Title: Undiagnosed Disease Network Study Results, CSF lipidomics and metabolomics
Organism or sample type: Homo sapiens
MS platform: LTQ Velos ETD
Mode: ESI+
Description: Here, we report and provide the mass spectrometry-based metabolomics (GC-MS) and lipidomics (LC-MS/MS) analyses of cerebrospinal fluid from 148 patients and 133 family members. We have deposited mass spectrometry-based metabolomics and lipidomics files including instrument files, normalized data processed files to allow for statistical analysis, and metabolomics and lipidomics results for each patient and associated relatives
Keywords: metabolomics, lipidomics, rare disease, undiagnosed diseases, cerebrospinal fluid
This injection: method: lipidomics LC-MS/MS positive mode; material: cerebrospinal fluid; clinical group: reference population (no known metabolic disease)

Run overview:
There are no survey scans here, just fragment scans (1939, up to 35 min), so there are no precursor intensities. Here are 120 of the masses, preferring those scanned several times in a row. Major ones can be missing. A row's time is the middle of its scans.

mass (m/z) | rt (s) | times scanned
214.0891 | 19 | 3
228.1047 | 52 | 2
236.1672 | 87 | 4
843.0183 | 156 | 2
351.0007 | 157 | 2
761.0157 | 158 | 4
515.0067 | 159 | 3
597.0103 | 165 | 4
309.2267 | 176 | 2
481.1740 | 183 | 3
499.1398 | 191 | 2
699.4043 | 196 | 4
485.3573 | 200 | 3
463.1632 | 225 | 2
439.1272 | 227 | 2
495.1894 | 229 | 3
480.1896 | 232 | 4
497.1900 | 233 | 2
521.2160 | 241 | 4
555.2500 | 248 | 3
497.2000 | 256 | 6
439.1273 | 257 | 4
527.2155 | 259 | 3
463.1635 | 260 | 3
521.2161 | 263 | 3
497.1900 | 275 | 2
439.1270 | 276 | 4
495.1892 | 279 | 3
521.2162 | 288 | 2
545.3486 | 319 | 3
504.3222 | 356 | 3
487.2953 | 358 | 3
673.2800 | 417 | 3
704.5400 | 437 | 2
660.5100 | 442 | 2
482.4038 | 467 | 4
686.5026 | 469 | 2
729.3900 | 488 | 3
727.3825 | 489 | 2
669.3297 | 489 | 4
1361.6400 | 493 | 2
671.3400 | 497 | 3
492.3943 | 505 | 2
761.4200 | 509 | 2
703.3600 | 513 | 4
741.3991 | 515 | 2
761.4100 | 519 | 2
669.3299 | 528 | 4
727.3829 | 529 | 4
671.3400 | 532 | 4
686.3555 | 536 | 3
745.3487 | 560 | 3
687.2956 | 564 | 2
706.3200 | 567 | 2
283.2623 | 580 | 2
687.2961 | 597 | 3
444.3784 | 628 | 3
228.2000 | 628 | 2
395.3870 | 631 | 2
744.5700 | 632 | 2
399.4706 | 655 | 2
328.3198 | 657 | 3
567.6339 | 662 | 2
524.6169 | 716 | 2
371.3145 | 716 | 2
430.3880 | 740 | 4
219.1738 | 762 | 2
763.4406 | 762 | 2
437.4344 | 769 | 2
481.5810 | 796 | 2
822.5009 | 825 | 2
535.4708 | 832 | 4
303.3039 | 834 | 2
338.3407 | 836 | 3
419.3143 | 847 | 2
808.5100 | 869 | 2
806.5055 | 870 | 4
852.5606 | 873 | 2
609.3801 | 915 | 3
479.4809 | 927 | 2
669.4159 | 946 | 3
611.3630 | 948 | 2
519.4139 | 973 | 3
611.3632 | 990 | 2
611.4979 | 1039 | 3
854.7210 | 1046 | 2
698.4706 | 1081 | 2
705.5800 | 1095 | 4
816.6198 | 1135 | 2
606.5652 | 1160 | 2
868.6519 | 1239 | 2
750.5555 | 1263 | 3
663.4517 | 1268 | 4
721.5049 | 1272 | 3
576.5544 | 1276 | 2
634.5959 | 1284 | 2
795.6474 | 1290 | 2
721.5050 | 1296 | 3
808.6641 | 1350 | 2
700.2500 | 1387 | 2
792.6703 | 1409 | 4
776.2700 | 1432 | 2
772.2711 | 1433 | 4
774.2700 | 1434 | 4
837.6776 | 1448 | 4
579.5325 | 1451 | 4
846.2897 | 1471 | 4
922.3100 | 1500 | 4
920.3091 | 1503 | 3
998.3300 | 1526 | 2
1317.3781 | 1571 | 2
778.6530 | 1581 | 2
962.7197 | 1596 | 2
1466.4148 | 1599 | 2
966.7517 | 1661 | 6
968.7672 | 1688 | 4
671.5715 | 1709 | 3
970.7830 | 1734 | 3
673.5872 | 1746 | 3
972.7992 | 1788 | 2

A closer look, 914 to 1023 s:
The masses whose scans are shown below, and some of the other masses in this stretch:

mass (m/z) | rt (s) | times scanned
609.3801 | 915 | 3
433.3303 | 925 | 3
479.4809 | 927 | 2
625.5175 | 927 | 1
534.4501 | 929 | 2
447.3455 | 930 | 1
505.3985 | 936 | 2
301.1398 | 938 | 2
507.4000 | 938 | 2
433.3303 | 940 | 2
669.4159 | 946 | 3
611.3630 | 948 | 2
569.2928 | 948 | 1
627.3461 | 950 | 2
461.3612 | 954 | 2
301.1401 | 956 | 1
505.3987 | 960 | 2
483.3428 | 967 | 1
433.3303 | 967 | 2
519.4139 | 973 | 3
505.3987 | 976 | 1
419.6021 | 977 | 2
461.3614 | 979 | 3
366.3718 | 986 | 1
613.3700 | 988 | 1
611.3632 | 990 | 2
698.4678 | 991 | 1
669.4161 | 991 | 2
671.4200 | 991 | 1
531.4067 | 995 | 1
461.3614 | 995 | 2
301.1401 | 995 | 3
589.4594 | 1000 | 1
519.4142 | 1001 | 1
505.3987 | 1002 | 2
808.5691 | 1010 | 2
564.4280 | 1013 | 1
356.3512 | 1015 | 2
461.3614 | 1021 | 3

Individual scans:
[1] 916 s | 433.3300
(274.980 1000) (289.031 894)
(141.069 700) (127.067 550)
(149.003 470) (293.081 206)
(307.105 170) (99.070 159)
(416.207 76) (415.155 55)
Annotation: Best ion formula, uncertain: C27H45O4+. This scan alone may not settle the call. Some main peaks are unassigned, so the spectrum may be mixed.

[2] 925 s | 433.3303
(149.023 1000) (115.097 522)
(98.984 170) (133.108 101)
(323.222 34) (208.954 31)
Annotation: Best ion formula, uncertain: C27H45O4+. (p = 0.58).
Candidates for C27H44O4 [M+H]+, with the chance of each:
  2-O-decyl 1-O-nonyl benzene-1,2-dicarboxylate, CCCCCCCCCCOC(=O)c1ccccc1C(=O)OCCCCCCCCC 0.10
  other 0.90
Fragment ions:
  149.023 C8H5O3+

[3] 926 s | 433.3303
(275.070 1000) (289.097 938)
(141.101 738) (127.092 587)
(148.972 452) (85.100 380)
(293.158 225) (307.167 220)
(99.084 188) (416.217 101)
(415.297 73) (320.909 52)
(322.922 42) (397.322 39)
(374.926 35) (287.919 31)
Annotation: Best ion formula, uncertain: C27H45O4+. This scan alone may not settle the call. Some main peaks are unassigned, so the spectrum may be mixed.

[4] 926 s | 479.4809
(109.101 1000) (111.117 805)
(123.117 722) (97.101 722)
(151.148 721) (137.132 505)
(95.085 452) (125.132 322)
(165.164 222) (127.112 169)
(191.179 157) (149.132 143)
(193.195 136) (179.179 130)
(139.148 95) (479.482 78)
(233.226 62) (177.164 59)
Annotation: Formula candidates: C32H63O2+, score 0.89. Assuming C32H63O2+: assigned ions: 233.226 C17H29+, 193.195 C14H25+, 191.179 C14H23+, 179.179 C13H23+, 177.164 C13H21+, 165.164 C12H21+, 151.148 C11H19+, 149.132 C11H17+, 139.148 C10H19+, 137.132 C10H17+, 127.112 C8H15O+, 125.132 C9H17+, 123.117 C9H15+, 111.117 C8H15+, 109.101 C8H13+, 97.101 C7H13+, 95.085 C7H11+.

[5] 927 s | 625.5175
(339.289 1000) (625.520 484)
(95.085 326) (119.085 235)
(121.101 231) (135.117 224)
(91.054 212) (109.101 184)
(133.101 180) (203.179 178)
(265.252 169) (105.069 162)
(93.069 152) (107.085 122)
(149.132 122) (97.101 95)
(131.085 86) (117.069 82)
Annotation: Likely formula C41H70O5 ([M+H-H2O]+, ion C41H69O4+). (p = 0.98). Likely class: Glycerolipids.
Fragment ions:
  91.054 C7H7+
  93.069 C7H9+
  95.085 C7H11+
  97.101 C7H13+
  105.069 C8H9+
  107.085 C8H11+
  109.101 C8H13+
  117.069 C9H9+
  119.085 C9H11+
  121.101 C9H13+
  131.085 C10H11+
  133.101 C10H13+
  135.117 C10H15+
  149.132 C11H17+
  203.179 C15H23+
  265.252 C18H33O+
  339.289 C21H39O3+
  625.520 C41H69O4+ (precursor)

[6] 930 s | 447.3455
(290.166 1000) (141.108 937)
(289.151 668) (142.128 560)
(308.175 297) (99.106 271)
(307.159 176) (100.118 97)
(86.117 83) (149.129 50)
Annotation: Best ion formula, uncertain: C28H47O4+. This scan alone may not settle the call. Some main peaks are unassigned, so the spectrum may be mixed.

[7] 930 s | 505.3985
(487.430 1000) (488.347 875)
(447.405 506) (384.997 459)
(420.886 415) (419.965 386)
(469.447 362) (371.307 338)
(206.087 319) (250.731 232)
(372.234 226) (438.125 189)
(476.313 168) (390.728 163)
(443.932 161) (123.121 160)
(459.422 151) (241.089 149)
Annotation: Best ion formula, uncertain: C30H53N2O4+. This scan alone may not settle the call. Some main peaks are unassigned, so the spectrum may be mixed.

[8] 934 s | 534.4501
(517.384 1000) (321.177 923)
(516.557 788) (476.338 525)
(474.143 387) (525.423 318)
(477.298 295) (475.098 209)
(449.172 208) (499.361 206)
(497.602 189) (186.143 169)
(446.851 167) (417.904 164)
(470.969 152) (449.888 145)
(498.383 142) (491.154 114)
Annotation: Best ion formula, uncertain: C33H60NO4+. This scan alone may not settle the call. Some main peaks are unassigned, so the spectrum may be mixed.

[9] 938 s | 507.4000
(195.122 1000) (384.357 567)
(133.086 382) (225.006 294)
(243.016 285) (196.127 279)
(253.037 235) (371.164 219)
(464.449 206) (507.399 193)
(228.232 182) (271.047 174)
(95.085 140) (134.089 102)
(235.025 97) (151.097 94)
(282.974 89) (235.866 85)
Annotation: Formula candidates: C26H55N2O7+, score 0.11.

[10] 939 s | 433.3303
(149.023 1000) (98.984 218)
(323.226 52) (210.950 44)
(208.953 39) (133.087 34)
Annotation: Best ion formula, uncertain: C27H45O4+. (p = 0.58).
Candidates for C27H44O4 [M+H]+, with the chance of each:
  2-O-decyl 1-O-nonyl benzene-1,2-dicarboxylate, CCCCCCCCCCOC(=O)c1ccccc1C(=O)OCCCCCCCCC 0.16
  other 0.84
Fragment ions:
  149.023 C8H5O3+

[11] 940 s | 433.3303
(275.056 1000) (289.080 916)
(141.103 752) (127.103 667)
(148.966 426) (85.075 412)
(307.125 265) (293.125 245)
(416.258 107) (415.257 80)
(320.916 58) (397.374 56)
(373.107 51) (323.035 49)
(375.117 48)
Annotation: Best ion formula, uncertain: C27H45O4+. This scan alone may not settle the call. Some main peaks are unassigned, so the spectrum may be mixed.

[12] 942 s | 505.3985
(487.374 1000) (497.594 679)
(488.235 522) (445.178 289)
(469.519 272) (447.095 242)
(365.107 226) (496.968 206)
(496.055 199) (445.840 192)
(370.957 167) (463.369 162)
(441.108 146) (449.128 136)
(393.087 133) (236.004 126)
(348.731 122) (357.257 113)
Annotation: Best ion formula, uncertain: C30H53N2O4+. This scan alone may not settle the call. Some main peaks are unassigned, so the spectrum may be mixed.

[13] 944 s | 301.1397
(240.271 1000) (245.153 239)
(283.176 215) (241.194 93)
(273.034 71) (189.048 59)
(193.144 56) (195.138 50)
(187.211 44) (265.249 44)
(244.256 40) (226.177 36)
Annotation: Best ion formula, uncertain: C16H22NaO4+. Another ion of the same compound would help confirm this.

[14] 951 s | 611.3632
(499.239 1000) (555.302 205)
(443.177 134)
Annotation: Best ion formula, uncertain: C40H52O3P+. (p = 0.66). Likely class: Benzene and substituted derivatives.
Candidates for C40H51O3P [M+H]+, with the chance of each:
  CC(C)(C)c1ccc(OP(Oc2ccc(-c3ccccc3)cc2)Oc2ccc(C(C)(C)C)cc2C(C)(C)C)c(C(C)(C)C)c1 (in silico) 0.10
  other 0.90
Fragment ions:
  443.177 C28H28O3P+
  499.239 C32H36O3P+
  555.302 C36H44O3P+

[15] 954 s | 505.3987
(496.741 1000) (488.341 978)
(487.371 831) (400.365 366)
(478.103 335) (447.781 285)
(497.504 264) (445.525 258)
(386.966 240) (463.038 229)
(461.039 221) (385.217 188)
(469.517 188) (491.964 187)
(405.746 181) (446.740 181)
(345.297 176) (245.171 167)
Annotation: Best ion formula, uncertain: C30H53N2O4+. This scan alone may not settle the call. Some main peaks are unassigned, so the spectrum may be mixed.

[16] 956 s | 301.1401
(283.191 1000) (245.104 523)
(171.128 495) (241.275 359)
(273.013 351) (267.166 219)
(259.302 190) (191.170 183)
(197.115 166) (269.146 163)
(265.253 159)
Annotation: Ion formula C16H22NaO4+; adduct and structure open. Another ion of the same compound would help confirm this.

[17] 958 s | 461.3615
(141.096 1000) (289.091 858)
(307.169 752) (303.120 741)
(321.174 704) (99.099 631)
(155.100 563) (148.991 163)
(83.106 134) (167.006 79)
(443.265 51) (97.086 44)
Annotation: Ion formula C29H49O4+; adduct and structure open. This scan alone may not settle the call. Some main peaks are unassigned, so the spectrum may be mixed.

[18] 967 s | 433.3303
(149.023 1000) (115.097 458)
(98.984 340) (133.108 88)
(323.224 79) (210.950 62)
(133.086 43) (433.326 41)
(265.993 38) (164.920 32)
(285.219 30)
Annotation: Best ion formula, uncertain: C27H45O4+. (p = 0.58).
Candidates for C27H44O4 [M+H]+, with the chance of each:
  2-O-decyl 1-O-nonyl benzene-1,2-dicarboxylate, CCCCCCCCCCOC(=O)c1ccccc1C(=O)OCCCCCCCCC 0.10
  other 0.90
Fragment ions:
  149.023 C8H5O3+
  323.224 C19H31O4+

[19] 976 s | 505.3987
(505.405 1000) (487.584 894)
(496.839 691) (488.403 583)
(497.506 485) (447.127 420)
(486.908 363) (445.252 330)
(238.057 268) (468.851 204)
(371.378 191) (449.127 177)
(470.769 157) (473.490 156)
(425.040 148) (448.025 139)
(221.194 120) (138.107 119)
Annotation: Best ion formula, uncertain: C30H53N2O4+. This scan alone may not settle the call. Some main peaks are unassigned, so the spectrum may be mixed.

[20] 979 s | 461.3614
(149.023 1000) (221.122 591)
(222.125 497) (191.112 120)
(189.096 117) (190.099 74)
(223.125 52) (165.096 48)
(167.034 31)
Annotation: Likely formula C29H48O4 ([M+H]+, ion C29H49O4+). (p = 0.94). Likely class: Benzene and substituted derivatives.
Candidates for C29H48O4 [M+H]+, with the chance of each:
  1-O-decyl 2-O-undecyl benzene-1,2-dicarboxylate, CCCCCCCCCCCOC(=O)c1ccccc1C(=O)OCCCCCCCCCC 0.18
  2-henicosoxycarbonylbenzoic acid, CCCCCCCCCCCCCCCCCCCCCOC(=O)c1ccccc1C(=O)O 0.06
  2-O-heptan-2-yl 1-O-tetradecyl benzene-1,2-dicarboxylate, CCCCCCCCCCCCCCOC(=O)c1ccccc1C(=O)OC(C)CCCCC 0.03
  other 0.73
Fragment ions:
  149.023 C8H5O3+

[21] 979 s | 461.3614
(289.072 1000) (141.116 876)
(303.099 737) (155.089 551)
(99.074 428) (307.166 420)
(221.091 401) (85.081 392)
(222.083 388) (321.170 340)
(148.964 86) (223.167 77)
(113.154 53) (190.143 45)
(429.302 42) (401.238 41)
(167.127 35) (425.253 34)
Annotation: Ion formula C29H49O4+; adduct and structure open. This scan alone may not settle the call. Some main peaks are unassigned, so the spectrum may be mixed.

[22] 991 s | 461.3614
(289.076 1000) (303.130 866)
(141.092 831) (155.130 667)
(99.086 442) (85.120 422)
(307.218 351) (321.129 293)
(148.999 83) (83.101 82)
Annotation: Best ion formula, uncertain: C29H49O4+. This scan alone may not settle the call. Some main peaks are unassigned, so the spectrum may be mixed.

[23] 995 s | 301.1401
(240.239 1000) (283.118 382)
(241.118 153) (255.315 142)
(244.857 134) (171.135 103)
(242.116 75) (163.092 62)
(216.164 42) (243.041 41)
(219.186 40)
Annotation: Ion formula C16H22NaO4+; adduct and structure open. Another ion of the same compound would help confirm this.

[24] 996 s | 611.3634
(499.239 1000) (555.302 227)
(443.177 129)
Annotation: Best ion formula, uncertain: C40H52O3P+. (p = 0.66). Likely class: Benzene and substituted derivatives.
Candidates for C40H51O3P [M+H]+, with the chance of each:
  CC(C)(C)c1ccc(OP(Oc2ccc(-c3ccccc3)cc2)Oc2ccc(C(C)(C)C)cc2C(C)(C)C)c(C(C)(C)C)c1 (in silico) 0.10
  other 0.90
Fragment ions:
  443.177 C28H28O3P+
  499.239 C32H36O3P+
  555.302 C36H44O3P+

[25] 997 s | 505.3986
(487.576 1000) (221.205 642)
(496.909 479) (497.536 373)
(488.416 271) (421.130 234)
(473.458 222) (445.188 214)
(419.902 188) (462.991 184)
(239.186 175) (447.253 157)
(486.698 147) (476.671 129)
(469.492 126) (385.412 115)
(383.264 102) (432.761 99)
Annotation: Best ion formula, uncertain: C30H53N2O4+. This scan alone may not settle the call. Some main peaks are unassigned, so the spectrum may be mixed.

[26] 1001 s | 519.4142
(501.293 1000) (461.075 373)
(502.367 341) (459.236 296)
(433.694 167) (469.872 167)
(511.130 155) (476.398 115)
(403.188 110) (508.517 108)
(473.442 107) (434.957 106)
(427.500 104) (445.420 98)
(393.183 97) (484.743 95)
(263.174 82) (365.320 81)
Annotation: Best ion formula, uncertain: C31H55N2O4+. This scan alone may not settle the call. Some main peaks are unassigned, so the spectrum may be mixed.

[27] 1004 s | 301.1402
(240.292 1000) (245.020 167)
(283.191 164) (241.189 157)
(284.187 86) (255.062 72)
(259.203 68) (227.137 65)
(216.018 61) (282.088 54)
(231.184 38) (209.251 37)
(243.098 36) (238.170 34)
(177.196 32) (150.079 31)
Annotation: Best ion formula, uncertain: C16H22NaO4+. Another ion of the same compound would help confirm this.

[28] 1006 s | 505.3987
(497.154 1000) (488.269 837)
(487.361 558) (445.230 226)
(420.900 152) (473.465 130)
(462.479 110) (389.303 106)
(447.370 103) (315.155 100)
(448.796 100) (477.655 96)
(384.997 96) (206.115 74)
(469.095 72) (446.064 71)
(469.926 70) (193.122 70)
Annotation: Best ion formula, uncertain: C30H53N2O4+. This scan alone may not settle the call. Some main peaks are unassigned, so the spectrum may be mixed.

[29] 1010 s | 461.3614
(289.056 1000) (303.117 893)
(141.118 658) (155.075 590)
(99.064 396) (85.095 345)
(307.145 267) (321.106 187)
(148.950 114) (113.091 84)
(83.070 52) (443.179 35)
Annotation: Best ion formula, uncertain: C29H49O4+. This scan alone may not settle the call. Some main peaks are unassigned, so the spectrum may be mixed.

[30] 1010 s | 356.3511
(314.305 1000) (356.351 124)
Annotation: Ion formula C22H46NO2+; adduct and structure open. (p = 1.00). Likely class: Carboxylic acids and derivatives.
Fragment ions:
  314.305 C19H40NO2+
  356.351 C22H46NO2+ (precursor)

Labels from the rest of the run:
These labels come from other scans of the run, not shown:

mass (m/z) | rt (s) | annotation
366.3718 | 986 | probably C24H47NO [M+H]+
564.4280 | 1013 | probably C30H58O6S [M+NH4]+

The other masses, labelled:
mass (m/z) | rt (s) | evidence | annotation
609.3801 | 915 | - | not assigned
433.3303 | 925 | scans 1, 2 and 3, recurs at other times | tentatively C27H45O4+ (the spectrum may be mixed) (perhaps background, or a peak's tail)
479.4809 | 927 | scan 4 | not assigned
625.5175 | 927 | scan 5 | probably C41H70O5 [M+H-H2O]+
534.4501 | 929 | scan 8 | tentatively C33H60NO4+ (the spectrum may be mixed)
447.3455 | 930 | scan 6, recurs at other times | tentatively C28H47O4+ (the spectrum may be mixed) (perhaps background, or a peak's tail)
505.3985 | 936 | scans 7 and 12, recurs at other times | tentatively C30H53N2O4+ (the spectrum may be mixed) (perhaps background, or a peak's tail)
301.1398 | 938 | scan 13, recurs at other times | tentatively C16H22NaO4+ (perhaps background, or a peak's tail)
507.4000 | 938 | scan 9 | not assigned
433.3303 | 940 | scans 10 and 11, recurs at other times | tentatively C27H45O4+ (perhaps background, or a peak's tail)
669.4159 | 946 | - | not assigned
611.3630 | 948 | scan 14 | tentatively C40H52O3P+
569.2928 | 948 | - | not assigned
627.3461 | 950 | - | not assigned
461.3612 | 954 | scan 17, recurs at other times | probably C29H49O4+ (the spectrum may be mixed) (perhaps background, or a peak's tail)
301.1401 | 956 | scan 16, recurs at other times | probably C16H22NaO4+ (perhaps background, or a peak's tail)
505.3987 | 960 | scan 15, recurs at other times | tentatively C30H53N2O4+ (the spectrum may be mixed) (perhaps background, or a peak's tail)
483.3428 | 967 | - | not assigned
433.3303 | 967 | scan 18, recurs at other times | tentatively C27H45O4+ (perhaps background, or a peak's tail)
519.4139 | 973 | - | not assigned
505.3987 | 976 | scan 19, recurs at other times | tentatively C30H53N2O4+ (the spectrum may be mixed) (perhaps background, or a peak's tail)
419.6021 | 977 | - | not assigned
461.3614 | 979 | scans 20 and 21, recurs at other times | probably C29H48O4 [M+H]+ (perhaps background, or a peak's tail)
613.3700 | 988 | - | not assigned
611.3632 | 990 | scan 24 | tentatively C40H52O3P+
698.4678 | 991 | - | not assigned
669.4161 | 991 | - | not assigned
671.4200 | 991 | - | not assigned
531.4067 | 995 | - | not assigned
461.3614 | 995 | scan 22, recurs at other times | tentatively C29H49O4+ (the spectrum may be mixed) (perhaps background, or a peak's tail)
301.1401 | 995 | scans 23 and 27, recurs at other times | probably C16H22NaO4+ (perhaps background, or a peak's tail)
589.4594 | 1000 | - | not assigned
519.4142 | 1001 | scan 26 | tentatively C31H55N2O4+ (the spectrum may be mixed)
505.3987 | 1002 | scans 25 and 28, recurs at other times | tentatively C30H53N2O4+ (the spectrum may be mixed) (perhaps background, or a peak's tail)
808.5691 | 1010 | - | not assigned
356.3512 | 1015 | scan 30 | C22H46NO2+
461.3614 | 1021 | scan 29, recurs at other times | tentatively C29H49O4+ (the spectrum may be mixed) (perhaps background, or a peak's tail)